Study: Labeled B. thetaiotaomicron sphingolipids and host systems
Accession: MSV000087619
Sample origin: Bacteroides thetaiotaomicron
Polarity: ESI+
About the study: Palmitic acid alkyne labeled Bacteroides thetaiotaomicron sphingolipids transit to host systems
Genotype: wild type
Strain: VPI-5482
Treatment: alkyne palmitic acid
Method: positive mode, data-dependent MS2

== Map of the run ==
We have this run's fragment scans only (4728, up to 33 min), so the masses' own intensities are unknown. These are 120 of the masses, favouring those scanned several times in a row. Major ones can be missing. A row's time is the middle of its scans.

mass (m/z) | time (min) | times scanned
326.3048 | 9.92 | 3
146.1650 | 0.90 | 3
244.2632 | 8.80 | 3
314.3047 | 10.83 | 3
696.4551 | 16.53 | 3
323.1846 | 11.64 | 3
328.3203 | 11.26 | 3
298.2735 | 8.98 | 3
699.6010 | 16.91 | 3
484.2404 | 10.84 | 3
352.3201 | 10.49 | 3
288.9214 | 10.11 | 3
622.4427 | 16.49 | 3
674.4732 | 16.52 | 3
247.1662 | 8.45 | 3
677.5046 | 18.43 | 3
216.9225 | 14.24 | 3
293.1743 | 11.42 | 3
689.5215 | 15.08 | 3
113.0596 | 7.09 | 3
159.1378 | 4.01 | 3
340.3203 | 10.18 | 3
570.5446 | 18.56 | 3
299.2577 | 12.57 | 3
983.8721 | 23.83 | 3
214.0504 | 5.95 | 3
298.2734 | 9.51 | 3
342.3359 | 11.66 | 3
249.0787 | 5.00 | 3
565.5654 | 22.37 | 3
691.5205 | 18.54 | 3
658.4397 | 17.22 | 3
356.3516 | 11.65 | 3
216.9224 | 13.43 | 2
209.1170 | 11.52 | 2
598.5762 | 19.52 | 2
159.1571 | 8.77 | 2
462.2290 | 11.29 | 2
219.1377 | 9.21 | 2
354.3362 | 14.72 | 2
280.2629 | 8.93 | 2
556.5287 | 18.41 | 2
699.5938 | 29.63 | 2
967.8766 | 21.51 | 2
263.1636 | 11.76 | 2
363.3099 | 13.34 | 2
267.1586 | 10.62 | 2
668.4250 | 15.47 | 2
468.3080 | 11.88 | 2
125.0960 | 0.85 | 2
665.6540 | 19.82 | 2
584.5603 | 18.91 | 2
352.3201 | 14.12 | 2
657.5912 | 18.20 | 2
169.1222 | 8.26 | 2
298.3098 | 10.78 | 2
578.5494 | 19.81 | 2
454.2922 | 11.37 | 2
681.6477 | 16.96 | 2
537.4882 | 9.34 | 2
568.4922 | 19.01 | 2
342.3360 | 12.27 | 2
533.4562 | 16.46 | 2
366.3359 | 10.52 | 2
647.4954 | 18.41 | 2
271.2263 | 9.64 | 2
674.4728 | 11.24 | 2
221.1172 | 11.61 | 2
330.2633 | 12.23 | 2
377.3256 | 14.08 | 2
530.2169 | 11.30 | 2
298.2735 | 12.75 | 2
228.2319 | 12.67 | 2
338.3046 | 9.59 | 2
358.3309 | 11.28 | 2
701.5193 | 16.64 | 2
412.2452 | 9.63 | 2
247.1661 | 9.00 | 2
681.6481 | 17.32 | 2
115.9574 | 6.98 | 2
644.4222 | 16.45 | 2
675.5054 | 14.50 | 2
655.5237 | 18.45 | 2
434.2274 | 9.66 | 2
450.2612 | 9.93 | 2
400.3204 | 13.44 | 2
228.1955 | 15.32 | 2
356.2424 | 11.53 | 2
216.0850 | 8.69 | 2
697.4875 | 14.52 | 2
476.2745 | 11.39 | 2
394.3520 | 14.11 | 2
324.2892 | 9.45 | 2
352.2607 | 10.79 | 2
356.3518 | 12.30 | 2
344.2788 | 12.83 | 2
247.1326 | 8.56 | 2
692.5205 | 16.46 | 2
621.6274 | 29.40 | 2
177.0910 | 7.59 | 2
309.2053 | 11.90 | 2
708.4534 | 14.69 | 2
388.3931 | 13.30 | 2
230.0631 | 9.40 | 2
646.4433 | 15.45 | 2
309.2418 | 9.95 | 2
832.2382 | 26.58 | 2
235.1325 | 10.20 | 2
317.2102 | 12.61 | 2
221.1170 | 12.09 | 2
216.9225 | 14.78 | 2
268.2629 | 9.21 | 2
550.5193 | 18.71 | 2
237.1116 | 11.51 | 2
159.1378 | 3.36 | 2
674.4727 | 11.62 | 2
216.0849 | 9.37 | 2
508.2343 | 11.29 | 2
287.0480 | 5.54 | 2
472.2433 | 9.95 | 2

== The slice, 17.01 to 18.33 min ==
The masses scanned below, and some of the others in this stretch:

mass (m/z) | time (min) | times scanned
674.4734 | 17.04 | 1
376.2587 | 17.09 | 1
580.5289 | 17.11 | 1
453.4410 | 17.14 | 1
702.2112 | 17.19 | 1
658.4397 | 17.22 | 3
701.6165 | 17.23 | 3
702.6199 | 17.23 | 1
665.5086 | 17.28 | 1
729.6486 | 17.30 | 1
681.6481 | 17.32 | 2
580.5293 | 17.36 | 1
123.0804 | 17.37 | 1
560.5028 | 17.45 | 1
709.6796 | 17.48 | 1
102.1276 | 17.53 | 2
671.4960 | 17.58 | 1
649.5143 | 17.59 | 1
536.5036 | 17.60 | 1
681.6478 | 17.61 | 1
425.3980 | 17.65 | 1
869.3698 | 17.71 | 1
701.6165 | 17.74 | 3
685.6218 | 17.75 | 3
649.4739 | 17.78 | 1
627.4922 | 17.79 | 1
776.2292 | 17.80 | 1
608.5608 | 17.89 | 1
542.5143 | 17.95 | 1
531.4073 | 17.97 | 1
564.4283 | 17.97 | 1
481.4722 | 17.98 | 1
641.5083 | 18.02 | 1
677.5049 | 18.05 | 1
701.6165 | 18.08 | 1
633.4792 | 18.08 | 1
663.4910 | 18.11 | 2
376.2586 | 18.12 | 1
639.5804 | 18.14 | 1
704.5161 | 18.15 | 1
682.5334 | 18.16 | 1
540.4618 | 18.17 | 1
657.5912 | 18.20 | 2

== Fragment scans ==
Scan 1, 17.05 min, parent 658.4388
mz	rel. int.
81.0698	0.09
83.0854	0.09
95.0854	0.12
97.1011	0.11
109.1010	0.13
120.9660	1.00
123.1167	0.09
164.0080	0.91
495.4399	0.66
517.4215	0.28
Ion formula C33H66NNaO8P+; adduct and structure open. Likely class: Glycerophospholipids.
Peak formulas, by exact mass: 517.4215 = C31H58NaO4+; 495.4399 = C31H59O4+; 164.0080 = C2H8NNaO4P+; 123.1167 = C9H15+; 109.1010 = C8H13+; 97.1011 = C7H13+; 95.0854 = C7H11+; 83.0854 = C6H11+; 81.0698 = C6H9+

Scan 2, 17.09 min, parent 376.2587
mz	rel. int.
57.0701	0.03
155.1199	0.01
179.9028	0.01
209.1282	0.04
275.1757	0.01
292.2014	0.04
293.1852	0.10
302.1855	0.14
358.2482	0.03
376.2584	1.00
[M+H]+ of C21H33N3O3, probably CC(C)(C)C(=O)Nc1cc(NC(=O)C(C)(C)C)cc(NC(=O)C(C)(C)C)c1. Likely class: Benzene and substituted derivatives.
Ranked candidates for C21H33N3O3 [M+H]+: CC(C)(C)C(=O)Nc1cc(NC(=O)C(C)(C)C)cc(NC(=O)C(C)(C)C)c1: 0.76; none of these: 0.24
Peak formulas, by exact mass: 376.2584 = C21H34N3O3+ (precursor); 358.2482 = C21H32N3O2+ loss of H2O; 302.1855 = C17H24N3O2+ loss of C4H10O; 293.1852 = C16H25N2O3+ loss of C5H9N; 292.2014 = C16H26N3O2+ (piece *Nc1cc(NC(=O)C(C)(C)C)cc(NC(=O)C(C)(C)C)c1); 275.1757 = C16H23N2O2+ (piece *c1cc(NC(=O)C(C)(C)C)cc(NC(=O)C(C)(C)C)c1); 209.1282 = C11H17N2O2+; 57.0701 = C4H9+ (piece *C(C)(C)C)

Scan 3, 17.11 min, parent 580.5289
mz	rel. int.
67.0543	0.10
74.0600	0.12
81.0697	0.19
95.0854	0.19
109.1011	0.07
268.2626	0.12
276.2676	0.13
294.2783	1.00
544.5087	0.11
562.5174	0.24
A weak lead: Cer 36:2;O3, C36H69NO4, [M+H]+.
Peak formulas, by exact mass: 562.5174 = C36H68NO3+ loss of H2O; 544.5087 = C36H66NO2+ loss of 2 H2O; 294.2783 = C19H36NO+; 276.2676 = C19H34N+; 268.2626 = C17H34NO+; 109.1011 = C8H13+; 95.0854 = C7H11+; 81.0697 = C6H9+; 74.0600 = C3H8NO+; 67.0543 = C5H7+

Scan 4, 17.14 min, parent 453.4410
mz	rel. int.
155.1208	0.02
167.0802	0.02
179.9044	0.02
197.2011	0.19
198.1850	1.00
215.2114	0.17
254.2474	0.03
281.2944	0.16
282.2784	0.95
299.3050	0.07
C28H57N2O2+; most likely C28H56N2O2 as [M+H]+. No structure assigned.
Ranked candidates for C28H56N2O2 [M+H]+: CCCCCCCCCCCCCCCC(=O)NCCNC(=O)CCCCCCCCC (in silico): 0.21; none of these: 0.79
Peak formulas, by exact mass: 299.3050 = C18H39N2O+; 282.2784 = C18H36NO+; 281.2944 = C18H37N2+; 215.2114 = C12H27N2O+; 198.1850 = C12H24NO+; 197.2011 = C12H25N2+

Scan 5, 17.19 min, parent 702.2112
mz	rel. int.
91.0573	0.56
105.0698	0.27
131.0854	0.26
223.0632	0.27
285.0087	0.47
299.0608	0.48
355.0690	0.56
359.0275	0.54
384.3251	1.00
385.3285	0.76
By mass alone: 131.0854 C10H11+, 105.0698 C8H9+. No formula scored well. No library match.

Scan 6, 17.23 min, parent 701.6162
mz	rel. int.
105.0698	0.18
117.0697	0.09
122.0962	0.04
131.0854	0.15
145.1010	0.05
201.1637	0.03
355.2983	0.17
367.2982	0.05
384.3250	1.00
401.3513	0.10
Best ion formula, uncertain: C44H81N2O4+. Likely class: Fatty Acyls.
Ranked candidates for C44H80N2O4 [M+H]+: CCCCCCC(O)CCCCCCCCCCC(=O)NCc1cccc(CNC(=O)CCCCCCCCCCC(O)CCCCCC)c1: 0.53; none of these: 0.47
Peak formulas, by exact mass: 401.3513 = C26H45N2O+; 384.3250 = C26H42NO+; 367.2982 = C26H39O+; 355.2983 = C25H39O+; 145.1010 = C11H13+; 131.0854 = C10H11+; 117.0697 = C9H9+; 105.0698 = C8H9+

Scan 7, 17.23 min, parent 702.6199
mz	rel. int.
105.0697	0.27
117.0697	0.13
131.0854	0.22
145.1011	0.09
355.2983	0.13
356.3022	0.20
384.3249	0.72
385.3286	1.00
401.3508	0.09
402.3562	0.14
By mass alone: 145.1011 C11H13+, 131.0854 C10H11+, 117.0697 C9H9+, 105.0697 C8H9+. No formula scored well. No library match.

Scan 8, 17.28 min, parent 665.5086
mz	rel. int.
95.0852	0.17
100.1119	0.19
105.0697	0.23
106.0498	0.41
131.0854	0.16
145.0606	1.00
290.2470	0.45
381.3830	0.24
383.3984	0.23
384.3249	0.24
By mass alone: 145.0606 C5H9N2O3+, 131.0854 C10H11+, 106.0498 C3H8NO3+, 105.0697 C8H9+, 100.1119 C6H14N+, 95.0852 C7H11+. Ranked ion formulas (unconfirmed): C38H69N2O7+ 0.32. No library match.

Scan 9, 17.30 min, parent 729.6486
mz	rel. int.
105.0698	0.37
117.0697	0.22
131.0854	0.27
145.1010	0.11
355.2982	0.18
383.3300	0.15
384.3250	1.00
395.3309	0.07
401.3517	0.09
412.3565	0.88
By mass alone: 145.1010 C11H13+, 131.0854 C10H11+, 117.0697 C9H9+, 105.0698 C8H9+. Ranked ion formulas (unconfirmed): C46H85N2O4+ 0.20. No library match.

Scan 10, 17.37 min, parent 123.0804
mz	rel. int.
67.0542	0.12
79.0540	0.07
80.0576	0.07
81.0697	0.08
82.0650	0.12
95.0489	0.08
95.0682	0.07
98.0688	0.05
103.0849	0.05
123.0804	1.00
C8H11O+; most likely C8H10O as [M+H]+. No structure assigned.

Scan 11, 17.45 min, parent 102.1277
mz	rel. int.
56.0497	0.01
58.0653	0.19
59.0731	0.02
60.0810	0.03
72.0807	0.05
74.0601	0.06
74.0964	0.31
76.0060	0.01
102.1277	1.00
C6H16N+; most likely C6H15N as [M+H]+. No structure assigned. Likely class: Organonitrogen compounds.
Ranked candidates for C6H15N [M+H]+: Triethylamine, CCN(CC)CC: 0.45; none of these: 0.55
Peak formulas, by exact mass: 102.1277 = C6H16N+ (precursor); 74.0964 = C4H12N+ loss of C2H4; 72.0807 = C4H10N+ loss of C2H6; 60.0810 = C3H10N+ loss of C3H6; 58.0653 = C3H8N+ loss of C3H8

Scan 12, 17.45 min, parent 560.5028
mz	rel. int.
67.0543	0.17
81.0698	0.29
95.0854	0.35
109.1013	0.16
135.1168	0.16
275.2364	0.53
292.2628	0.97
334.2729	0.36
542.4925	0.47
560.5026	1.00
Best ion formula, uncertain: C36H66NO3+.
Peak formulas, by exact mass: 560.5026 = C36H66NO3+ (precursor); 542.4925 = C36H64NO2+ loss of H2O; 334.2729 = C21H36NO2+; 292.2628 = C19H34NO+; 275.2364 = C19H31O+; 135.1168 = C10H15+; 109.1013 = C8H13+; 95.0854 = C7H11+; 81.0698 = C6H9+; 67.0543 = C5H7+

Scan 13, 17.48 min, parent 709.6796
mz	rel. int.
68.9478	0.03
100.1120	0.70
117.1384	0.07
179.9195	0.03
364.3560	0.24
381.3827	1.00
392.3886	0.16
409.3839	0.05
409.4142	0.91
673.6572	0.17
C44H89N2O4+; most likely C44H88N2O4 as [M+H]+. No structure assigned. Likely class: Fatty Acyls.
Peak formulas, by exact mass: 409.4142 = C26H53N2O+; 392.3886 = C26H50NO+; 381.3827 = C24H49N2O+; 364.3560 = C24H46NO+; 117.1384 = C6H17N2+; 100.1120 = C6H14N+

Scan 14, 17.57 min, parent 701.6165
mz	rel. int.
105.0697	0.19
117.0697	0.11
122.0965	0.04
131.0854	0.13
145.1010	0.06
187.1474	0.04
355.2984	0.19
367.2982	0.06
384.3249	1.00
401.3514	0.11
Best ion formula, uncertain: C44H81N2O4+. Likely class: Fatty Acyls.
Ranked candidates for C44H80N2O4 [M+H]+: CCCCCCC(O)CCCCCCCCCCC(=O)NCc1cccc(CNC(=O)CCCCCCCCCCC(O)CCCCCC)c1: 0.53; none of these: 0.47
Peak formulas, by exact mass: 401.3514 = C26H45N2O+; 384.3249 = C26H42NO+; 367.2982 = C26H39O+; 355.2984 = C25H39O+; 145.1010 = C11H13+; 131.0854 = C10H11+; 122.0965 = C8H12N+; 117.0697 = C9H9+; 105.0697 = C8H9+

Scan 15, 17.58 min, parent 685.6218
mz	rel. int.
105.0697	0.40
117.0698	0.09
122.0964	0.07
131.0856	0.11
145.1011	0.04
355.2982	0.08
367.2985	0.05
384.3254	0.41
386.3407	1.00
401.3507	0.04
Best ion formula, uncertain: C44H81N2O3+.
Ranked candidates for C44H80N2O3 [M+H]+: CCCCCCCCCCCCCCCCCC(=O)NCc1cccc(CNC(=O)CCCCCCCCCCC(O)CCCCCC)c1: 0.15; CCCCCCCCCCCCCCCCCC(=O)NCc1ccc(CNC(=O)CCCCCCCCCCC(O)CCCCCC)cc1 (in silico): 0.04; none of these: 0.81
Peak formulas, by exact mass: 386.3407 = C26H44NO+; 384.3254 = C26H42NO+; 367.2985 = C26H39O+; 355.2982 = C25H39O+; 131.0856 = C10H11+; 122.0964 = C8H12N+; 117.0698 = C9H9+; 105.0697 = C8H9+

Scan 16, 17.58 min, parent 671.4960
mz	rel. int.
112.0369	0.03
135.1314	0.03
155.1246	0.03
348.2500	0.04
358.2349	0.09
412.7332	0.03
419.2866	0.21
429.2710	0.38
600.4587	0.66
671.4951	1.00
Best ion formula, uncertain: C38H68N2NaO6+. This ion alone may not settle the call.
Peak formulas, by exact mass: 671.4951 = C38H68N2NaO6+ (precursor); 600.4587 = C35H63NNaO5+ loss of C3H5NO; 429.2710 = C23H38N2NaO4+; 419.2866 = C22H40N2NaO4+; 358.2349 = C20H33NNaO3+; 348.2500 = C19H35NNaO3+; 112.0369 = C3H7NNaO2+

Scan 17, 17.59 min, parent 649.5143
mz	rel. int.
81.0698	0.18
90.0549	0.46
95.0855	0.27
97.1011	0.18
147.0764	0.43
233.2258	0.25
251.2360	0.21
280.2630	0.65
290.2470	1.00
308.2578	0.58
Best ion formula, uncertain: C38H69N2O6+.
Peak formulas, by exact mass: 308.2578 = C19H34NO2+; 290.2470 = C19H32NO+; 280.2630 = C18H34NO+; 251.2360 = C17H31O+; 233.2258 = C17H29+; 147.0764 = C5H11N2O3+; 97.1011 = C7H13+; 95.0855 = C7H11+; 90.0549 = C3H8NO2+; 81.0698 = C6H9+

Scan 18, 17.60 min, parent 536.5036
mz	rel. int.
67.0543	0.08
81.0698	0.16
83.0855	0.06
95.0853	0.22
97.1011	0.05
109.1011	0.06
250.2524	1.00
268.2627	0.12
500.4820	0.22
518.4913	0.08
C34H66NO3+; most likely C34H65NO3 as [M+H]+. No structure assigned.
Peak formulas, by exact mass: 518.4913 = C34H64NO2+ loss of H2O; 500.4820 = C34H62NO+ loss of 2 H2O; 268.2627 = C17H34NO+; 250.2524 = C17H32N+; 109.1011 = C8H13+; 97.1011 = C7H13+; 95.0853 = C7H11+; 83.0855 = C6H11+; 81.0698 = C6H9+; 67.0543 = C5H7+

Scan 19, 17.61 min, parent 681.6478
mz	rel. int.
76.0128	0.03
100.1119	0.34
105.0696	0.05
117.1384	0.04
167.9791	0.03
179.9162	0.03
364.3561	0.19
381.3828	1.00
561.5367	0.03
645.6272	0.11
Tentatively CCCCCCC(O)CCCCCCCCCCC(=O)NCCCCCCNC(=O)CCCCCCCCCCC(O)CCCCCC or a related isomer (C42H84N2O4, [M+H]+).
Peak formulas, by exact mass: 645.6272 = C42H81N2O2+ loss of 2 H2O; 381.3828 = C24H49N2O+; 364.3561 = C24H46NO+; 117.1384 = C6H17N2+; 105.0696 = C8H9+; 100.1119 = C6H14N+

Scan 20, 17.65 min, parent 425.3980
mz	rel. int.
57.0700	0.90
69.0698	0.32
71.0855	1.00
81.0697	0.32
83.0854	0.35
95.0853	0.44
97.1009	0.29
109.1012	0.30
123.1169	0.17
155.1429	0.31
C27H53O3+; most likely C27H52O3 as [M+H]+. No structure assigned.
Peak formulas, by exact mass: 155.1429 = C10H19O+; 123.1169 = C9H15+; 109.1012 = C8H13+; 97.1009 = C7H13+; 95.0853 = C7H11+; 83.0854 = C6H11+; 81.0697 = C6H9+; 71.0855 = C5H11+; 69.0698 = C5H9+; 57.0700 = C4H9+

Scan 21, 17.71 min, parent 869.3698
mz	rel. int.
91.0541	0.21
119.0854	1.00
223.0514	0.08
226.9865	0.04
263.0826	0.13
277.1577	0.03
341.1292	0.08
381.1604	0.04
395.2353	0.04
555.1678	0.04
C53H59O7P2+; most likely C53H58O7P2 as [M+H]+. No structure assigned.
Ranked candidates for C53H58O7P2 [M+H]+: CC(C)(c1ccccc1)c1ccc(OP2OCC3(CO2)COP(=O)(Oc2ccc(C(C)(C)c4ccccc4)cc2C(C)(C)c2ccccc2)OC3)c(C(C)(C)c2ccccc2)c1 (in silico): 0.15; none of these: 0.85
Peak formulas, by exact mass: 555.1678 = C29H33O7P2+; 341.1292 = C20H22O3P+; 263.0826 = C14H16O3P+; 223.0514 = C11H12O3P+; 119.0854 = C9H11+; 91.0541 = C7H7+

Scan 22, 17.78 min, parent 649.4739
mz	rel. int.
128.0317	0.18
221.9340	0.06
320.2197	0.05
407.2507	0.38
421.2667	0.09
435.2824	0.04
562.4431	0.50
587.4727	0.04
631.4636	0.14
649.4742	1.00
C35H66N2NaO7+; most likely C35H66N2O7 as [M+Na]+. No structure assigned. Likely class: Carboxylic acids and derivatives.
Ranked candidates for C35H66N2O7 [M+Na]+: NAGlySer 14:0/16:0, CCCCCCCCCCCCCC(=O)OC(CCCCCCCC)CCCCCCC(=O)NCC(=O)NC(CO)C(=O)O: 0.06; CC(C)CCCCCCCCCCCC(=O)OC(CCCCCCCCCC(C)C)CC(=O)NCC(=O)NC(CO)C(=O)O (in silico): 0.06; CCCCCCCCCCCCCCC(=O)OC(CCCCCCC)CCCCCCC(=O)NCC(=O)NC(CO)C(=O)O: 0.05; CC(C)CCCCCCCCCCC(=O)OC(CCCCCCCCCCC(C)C)CC(=O)NCC(=O)NC(CO)C(=O)O (in silico): 0.04; none of these: 0.79
Peak formulas, by exact mass: 649.4742 = C35H66N2NaO7+ (precursor); 631.4636 = C35H64N2NaO6+ loss of H2O; 562.4431 = C32H61NNaO5+ loss of C3H5NO2; 435.2824 = C22H40N2NaO5+; 421.2667 = C21H38N2NaO5+; 407.2507 = C20H36N2NaO5+; 320.2197 = C17H31NNaO3+; 128.0317 = C3H7NNaO3+

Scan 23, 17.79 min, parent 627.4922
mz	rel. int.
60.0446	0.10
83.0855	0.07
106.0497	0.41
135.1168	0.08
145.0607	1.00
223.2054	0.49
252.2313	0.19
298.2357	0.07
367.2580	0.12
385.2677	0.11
Comes out with scan 22, and together they fit one molecule, C35H66N2O7, as [M+Na]+ there and [M+H]+ here. That would make the ion C35H67N2O7+.
Ranked candidates for C35H66N2O7 [M+H]+: CC(C)CCCCCCCCCCCC(=O)OC(CCCCCCCCCC(C)C)CC(=O)NCC(=O)NC(CO)C(=O)O (in silico): 0.11; CCCCCCCCCCCCCCC(=O)OC(CCCCCCC)CCCCCCC(=O)NCC(=O)NC(CO)C(=O)O: 0.07; none of these: 0.82
Peak formulas, by exact mass: 367.2580 = C20H35N2O4+; 252.2313 = C16H30NO+; 223.2054 = C15H27O+; 145.0607 = C5H9N2O3+; 135.1168 = C10H15+; 106.0497 = C3H8NO3+; 83.0855 = C6H11+; 60.0446 = C2H6NO+

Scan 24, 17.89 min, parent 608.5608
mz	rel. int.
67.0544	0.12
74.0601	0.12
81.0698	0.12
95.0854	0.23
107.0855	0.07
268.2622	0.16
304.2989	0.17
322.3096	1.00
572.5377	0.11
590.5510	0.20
A weak lead: Cer 38:2;O3, C38H73NO4, [M+H]+.
Peak formulas, by exact mass: 590.5510 = C38H72NO3+ loss of H2O; 322.3096 = C21H40NO+; 304.2989 = C21H38N+; 268.2622 = C17H34NO+; 107.0855 = C8H11+; 95.0854 = C7H11+; 81.0698 = C6H9+; 74.0601 = C3H8NO+; 67.0544 = C5H7+

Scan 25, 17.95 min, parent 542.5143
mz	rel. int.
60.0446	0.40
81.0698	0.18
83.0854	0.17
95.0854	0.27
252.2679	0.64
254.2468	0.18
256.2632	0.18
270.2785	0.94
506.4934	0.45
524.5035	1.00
C33H68NO4+; most likely C33H67NO4 as [M+H]+. No structure assigned. Likely class: Sphingolipids.
Peak formulas, by exact mass: 524.5035 = C33H66NO3+ loss of H2O; 506.4934 = C33H64NO2+ loss of 2 H2O; 270.2785 = C17H36NO+; 256.2632 = C16H34NO+; 254.2468 = C16H32NO+; 252.2679 = C17H34N+; 95.0854 = C7H11+; 83.0854 = C6H11+; 81.0698 = C6H9+; 60.0446 = C2H6NO+

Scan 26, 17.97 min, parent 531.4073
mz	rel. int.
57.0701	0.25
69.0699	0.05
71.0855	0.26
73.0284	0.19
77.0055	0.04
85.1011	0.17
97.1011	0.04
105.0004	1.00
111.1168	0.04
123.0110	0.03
Likely CCCCCCCCCCCCOC(=O)CCSCCC(=O)OCCCCCCC(O)CCCCC or a close isomer (C30H58O5S, [M+H]+). Likely class: Carboxylic acids and derivatives.
Peak formulas, by exact mass: 105.0004 = C3H5O2S+; 85.1011 = C6H13+; 73.0284 = C3H5O2+; 71.0855 = C5H11+; 69.0699 = C5H9+; 57.0701 = C4H9+

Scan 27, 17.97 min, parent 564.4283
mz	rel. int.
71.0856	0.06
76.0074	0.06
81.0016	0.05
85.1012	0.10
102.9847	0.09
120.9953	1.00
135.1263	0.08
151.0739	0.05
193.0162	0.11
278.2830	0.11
Best ion formula, uncertain: C30H62NO6S+.
Ranked candidates for C30H58O6S [M+NH4]+: Propanoic acid, 3,3'-sulfonylbis-, didodecyl ester, CCCCCCCCCCCCOC(=O)CCS(=O)(=O)CCC(=O)OCCCCCCCCCCCC: 0.11; CCCCCCCCCCC(C)OC(=O)CCS(=O)(=O)CCC(=O)OC(C)CCCCCCCCCC (in silico): 0.09; none of these: 0.80
Peak formulas, by exact mass: 278.2830 = C19H36N+; 193.0162 = C6H9O5S+; 120.9953 = C3H5O3S+; 102.9847 = C3H3O2S+; 85.1012 = C6H13+; 71.0856 = C5H11+

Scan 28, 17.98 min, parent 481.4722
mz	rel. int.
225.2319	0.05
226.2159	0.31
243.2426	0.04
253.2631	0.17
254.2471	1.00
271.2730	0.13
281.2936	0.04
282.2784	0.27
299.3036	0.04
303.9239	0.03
C30H61N2O2+; most likely C30H60N2O2 as [M+H]+. No structure assigned.
Ranked candidates for C30H60N2O2 [M+H]+: CCCCCCCCCCCCCCCC(=O)NCCNC(=O)CCCCCCCCCCC (in silico): 0.20; N-[2-(tetradecanoylamino)ethyl]tetradecanamide, CCCCCCCCCCCCCC(=O)NCCNC(=O)CCCCCCCCCCCCC: 0.09; none of these: 0.71
Peak formulas, by exact mass: 282.2784 = C18H36NO+; 254.2471 = C16H32NO+; 253.2631 = C16H33N2+; 226.2159 = C14H28NO+; 225.2319 = C14H29N2+

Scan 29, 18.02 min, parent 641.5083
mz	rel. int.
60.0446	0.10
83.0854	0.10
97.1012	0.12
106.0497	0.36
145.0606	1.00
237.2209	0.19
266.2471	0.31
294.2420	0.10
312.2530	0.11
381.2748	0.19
C36H69N2O7+; most likely C36H68N2O7 as [M+H]+. No structure assigned. Likely class: Carboxylic acids and derivatives.
Ranked candidates for C36H68N2O7 [M+H]+: CC(C)CCCCCCCCCCCC(=O)OC(CCCCCCCCCCC(C)C)CC(=O)NCC(=O)NC(CO)C(=O)O: 0.10; Topostin D (D640), CCCCCCCCCCCCCC(CC(=O)NCC(=O)NC(CO)C(=O)O)OC(=O)CCCCCCCCCCCC(C)C: 0.08; none of these: 0.82
Peak formulas, by exact mass: 381.2748 = C21H37N2O4+; 312.2530 = C18H34NO3+; 294.2420 = C18H32NO2+; 266.2471 = C17H32NO+; 237.2209 = C16H29O+; 145.0606 = C5H9N2O3+; 106.0497 = C3H8NO3+; 97.1012 = C7H13+; 83.0854 = C6H11+; 60.0446 = C2H6NO+

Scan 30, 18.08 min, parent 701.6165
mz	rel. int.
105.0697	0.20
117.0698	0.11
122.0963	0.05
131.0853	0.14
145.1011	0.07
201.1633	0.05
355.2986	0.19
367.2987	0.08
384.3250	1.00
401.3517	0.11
Best ion formula, uncertain: C44H81N2O4+. Likely class: Fatty Acyls.
Ranked candidates for C44H80N2O4 [M+H]+: CCCCCCC(O)CCCCCCCCCCC(=O)NCc1cccc(CNC(=O)CCCCCCCCCCC(O)CCCCCC)c1: 0.53; none of these: 0.47
Peak formulas, by exact mass: 401.3517 = C26H45N2O+; 384.3250 = C26H42NO+; 367.2987 = C26H39O+; 355.2986 = C25H39O+; 201.1633 = C15H21+; 145.1011 = C11H13+; 131.0853 = C10H11+; 122.0963 = C8H12N+; 117.0698 = C9H9+; 105.0697 = C8H9+

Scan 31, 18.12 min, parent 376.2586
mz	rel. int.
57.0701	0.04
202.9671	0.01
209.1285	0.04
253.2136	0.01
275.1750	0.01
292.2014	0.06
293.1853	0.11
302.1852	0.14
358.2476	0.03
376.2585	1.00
[M+H]+ of C21H33N3O3, probably CC(C)(C)C(=O)Nc1cc(NC(=O)C(C)(C)C)cc(NC(=O)C(C)(C)C)c1. Likely class: Benzene and substituted derivatives.
Ranked candidates for C21H33N3O3 [M+H]+: CC(C)(C)C(=O)Nc1cc(NC(=O)C(C)(C)C)cc(NC(=O)C(C)(C)C)c1: 0.76; none of these: 0.24
Peak formulas, by exact mass: 376.2585 = C21H34N3O3+ (precursor); 358.2476 = C21H32N3O2+ loss of H2O; 302.1852 = C17H24N3O2+ loss of C4H10O; 293.1853 = C16H25N2O3+ loss of C5H9N; 292.2014 = C16H26N3O2+ (piece *Nc1cc(NC(=O)C(C)(C)C)cc(NC(=O)C(C)(C)C)c1); 275.1750 = C16H23N2O2+ (piece *c1cc(NC(=O)C(C)(C)C)cc(NC(=O)C(C)(C)C)c1); 209.1285 = C11H17N2O2+; 57.0701 = C4H9+ (piece *C(C)(C)C)

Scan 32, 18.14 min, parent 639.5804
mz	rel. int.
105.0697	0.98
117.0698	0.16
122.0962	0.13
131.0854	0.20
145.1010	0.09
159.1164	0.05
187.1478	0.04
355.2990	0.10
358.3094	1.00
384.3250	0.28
By mass alone: 145.1010 C11H13+, 131.0854 C10H11+, 122.0962 C8H12N+, 117.0698 C9H9+, 105.0697 C8H9+. Ranked ion formulas (unconfirmed): C42H75N2O2+ 0.25. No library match.

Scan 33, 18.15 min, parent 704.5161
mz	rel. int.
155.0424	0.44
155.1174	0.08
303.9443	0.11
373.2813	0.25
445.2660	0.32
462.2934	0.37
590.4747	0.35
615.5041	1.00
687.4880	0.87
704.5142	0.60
Precursor loses NH3 to 687.4880. By mass alone: 155.1174 C8H15N2O+. No formula scored well. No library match.

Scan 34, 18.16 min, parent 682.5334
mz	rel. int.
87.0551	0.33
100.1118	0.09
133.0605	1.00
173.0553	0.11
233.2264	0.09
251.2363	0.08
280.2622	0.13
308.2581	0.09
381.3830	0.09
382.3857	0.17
By mass alone: 173.0553 C6H9N2O4+, 100.1118 C6H14N+, 87.0551 C3H7N2O+. No formula scored well. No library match.

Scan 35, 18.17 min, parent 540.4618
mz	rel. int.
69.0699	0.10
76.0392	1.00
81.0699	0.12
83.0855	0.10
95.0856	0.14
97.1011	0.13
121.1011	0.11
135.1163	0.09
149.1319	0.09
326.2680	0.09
Tentatively CC(C)CCCCCCCCCCCC(=O)OC(CCCCCCCCCC(C)C)CC(=O)NCC(=O)O or a related isomer (C32H61NO5, [M+H]+).
Ranked candidates for C32H61NO5 [M+H]+: CC(C)CCCCCCCCCCCC(=O)OC(CCCCCCCCCC(C)C)CC(=O)NCC(=O)O: 0.26; 2-(8-pentadecanoyloxypentadecanoylamino)acetic acid, CCCCCCCCCCCCCCC(=O)OC(CCCCCCC)CCCCCCC(=O)NCC(=O)O: 0.08; 2-(8-tetradecanoyloxyhexadecanoylamino)acetic acid, CCCCCCCCCCCCCC(=O)OC(CCCCCCCC)CCCCCCC(=O)NCC(=O)O: 0.05; CC(C)CCCCCCCCCCC(=O)OC(CCCCCCCCCCC(C)C)CC(=O)NCC(=O)O: 0.04; none of these: 0.57
Peak formulas, by exact mass: 326.2680 = C19H36NO3+; 149.1319 = C11H17+; 135.1163 = C10H15+; 121.1011 = C9H13+; 97.1011 = C7H13+; 95.0856 = C7H11+; 83.0855 = C6H11+; 81.0699 = C6H9+; 76.0392 = C2H6NO2+; 69.0699 = C5H9+

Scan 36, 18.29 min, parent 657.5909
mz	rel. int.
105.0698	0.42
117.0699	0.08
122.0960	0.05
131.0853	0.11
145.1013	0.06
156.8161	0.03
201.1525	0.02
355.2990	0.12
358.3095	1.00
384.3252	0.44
Best ion formula, uncertain: C42H77N2O3+.
Peak formulas, by exact mass: 384.3252 = C26H42NO+; 358.3095 = C24H40NO+; 355.2990 = C25H39O+; 145.1013 = C11H13+; 131.0853 = C10H11+; 122.0960 = C8H12N+; 117.0699 = C9H9+; 105.0698 = C8H9+

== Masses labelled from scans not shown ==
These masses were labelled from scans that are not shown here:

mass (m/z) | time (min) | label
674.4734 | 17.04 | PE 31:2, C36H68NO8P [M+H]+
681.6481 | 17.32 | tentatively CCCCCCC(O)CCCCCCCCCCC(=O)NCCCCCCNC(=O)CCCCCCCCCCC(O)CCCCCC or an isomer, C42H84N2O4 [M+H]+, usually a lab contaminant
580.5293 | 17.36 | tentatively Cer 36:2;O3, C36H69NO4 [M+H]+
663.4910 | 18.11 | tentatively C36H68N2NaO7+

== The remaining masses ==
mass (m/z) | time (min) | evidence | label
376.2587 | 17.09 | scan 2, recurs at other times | likely CC(C)(C)C(=O)Nc1cc(NC(=O)C(C)(C)C)cc(NC(=O)C(C)(C)C)c1, C21H33N3O3 [M+H]+, usually a lab contaminant (perhaps background, or a peak's tail)
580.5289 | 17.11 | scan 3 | tentatively Cer 36:2;O3, C36H69NO4 [M+H]+
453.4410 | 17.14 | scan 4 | probably C28H56N2O2 [M+H]+
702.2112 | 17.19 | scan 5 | not assigned
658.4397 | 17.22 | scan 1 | C33H66NNaO8P+
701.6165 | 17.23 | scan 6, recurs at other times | tentatively C44H81N2O4+ (perhaps background, or a peak's tail)
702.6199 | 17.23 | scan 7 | not assigned
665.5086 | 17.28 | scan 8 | not assigned
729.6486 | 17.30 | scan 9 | not assigned
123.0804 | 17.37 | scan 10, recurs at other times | probably C8H10O [M+H]+ (perhaps background, or a peak's tail)
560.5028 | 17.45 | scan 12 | tentatively C36H66NO3+
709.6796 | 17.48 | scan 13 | probably C44H88N2O4 [M+H]+
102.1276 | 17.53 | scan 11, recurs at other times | probably C6H15N [M+H]+ (perhaps background, or a peak's tail)
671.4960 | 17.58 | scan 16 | tentatively C38H68N2NaO6+
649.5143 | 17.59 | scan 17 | tentatively C38H69N2O6+
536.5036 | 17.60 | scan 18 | probably C34H65NO3 [M+H]+
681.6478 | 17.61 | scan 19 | tentatively CCCCCCC(O)CCCCCCCCCCC(=O)NCCCCCCNC(=O)CCCCCCCCCCC(O)CCCCCC or an isomer, C42H84N2O4 [M+H]+, usually a lab contaminant
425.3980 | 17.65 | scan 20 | probably C27H52O3 [M+H]+
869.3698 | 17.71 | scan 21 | probably C53H58O7P2 [M+H]+
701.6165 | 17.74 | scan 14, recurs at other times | tentatively C44H81N2O4+ (perhaps background, or a peak's tail)
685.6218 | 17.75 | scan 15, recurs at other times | tentatively C44H81N2O3+ (perhaps background, or a peak's tail)
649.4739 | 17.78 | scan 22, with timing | probably [M+Na]+ of the molecule that gives 627.4922 (C35H66N2O7)
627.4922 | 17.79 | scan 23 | probably C35H66N2O7 [M+H]+
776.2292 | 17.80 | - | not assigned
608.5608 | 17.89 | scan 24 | tentatively Cer 38:2;O3, C38H73NO4 [M+H]+
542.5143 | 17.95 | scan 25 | probably C33H67NO4 [M+H]+
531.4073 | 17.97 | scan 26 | likely CCCCCCCCCCCCOC(=O)CCSCCC(=O)OCCCCCCC(O)CCCCC or an isomer, C30H58O5S [M+H]+, usually a lab contaminant
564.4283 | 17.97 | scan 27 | tentatively C30H62NO6S+
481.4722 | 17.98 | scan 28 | probably C30H60N2O2 [M+H]+
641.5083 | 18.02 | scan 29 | probably C36H68N2O7 [M+H]+
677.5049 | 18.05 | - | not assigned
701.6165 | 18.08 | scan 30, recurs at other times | tentatively C44H81N2O4+ (perhaps background, or a peak's tail)
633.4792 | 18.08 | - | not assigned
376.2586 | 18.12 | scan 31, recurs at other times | likely CC(C)(C)C(=O)Nc1cc(NC(=O)C(C)(C)C)cc(NC(=O)C(C)(C)C)c1, C21H33N3O3 [M+H]+, usually a lab contaminant (perhaps background, or a peak's tail)
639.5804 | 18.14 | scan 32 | not assigned
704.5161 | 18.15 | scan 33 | not assigned
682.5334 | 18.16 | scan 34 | not assigned
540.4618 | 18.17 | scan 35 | tentatively CC(C)CCCCCCCCCCCC(=O)OC(CCCCCCCCCC(C)C)CC(=O)NCC(=O)O or an isomer, C32H61NO5 [M+H]+
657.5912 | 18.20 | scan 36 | tentatively C42H77N2O3+

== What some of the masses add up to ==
- At 17.79 min, 2 masses probably come from one molecule, C35H66N2O7: 627.4922 [M+H]+ and 649.4739 [M+Na]+.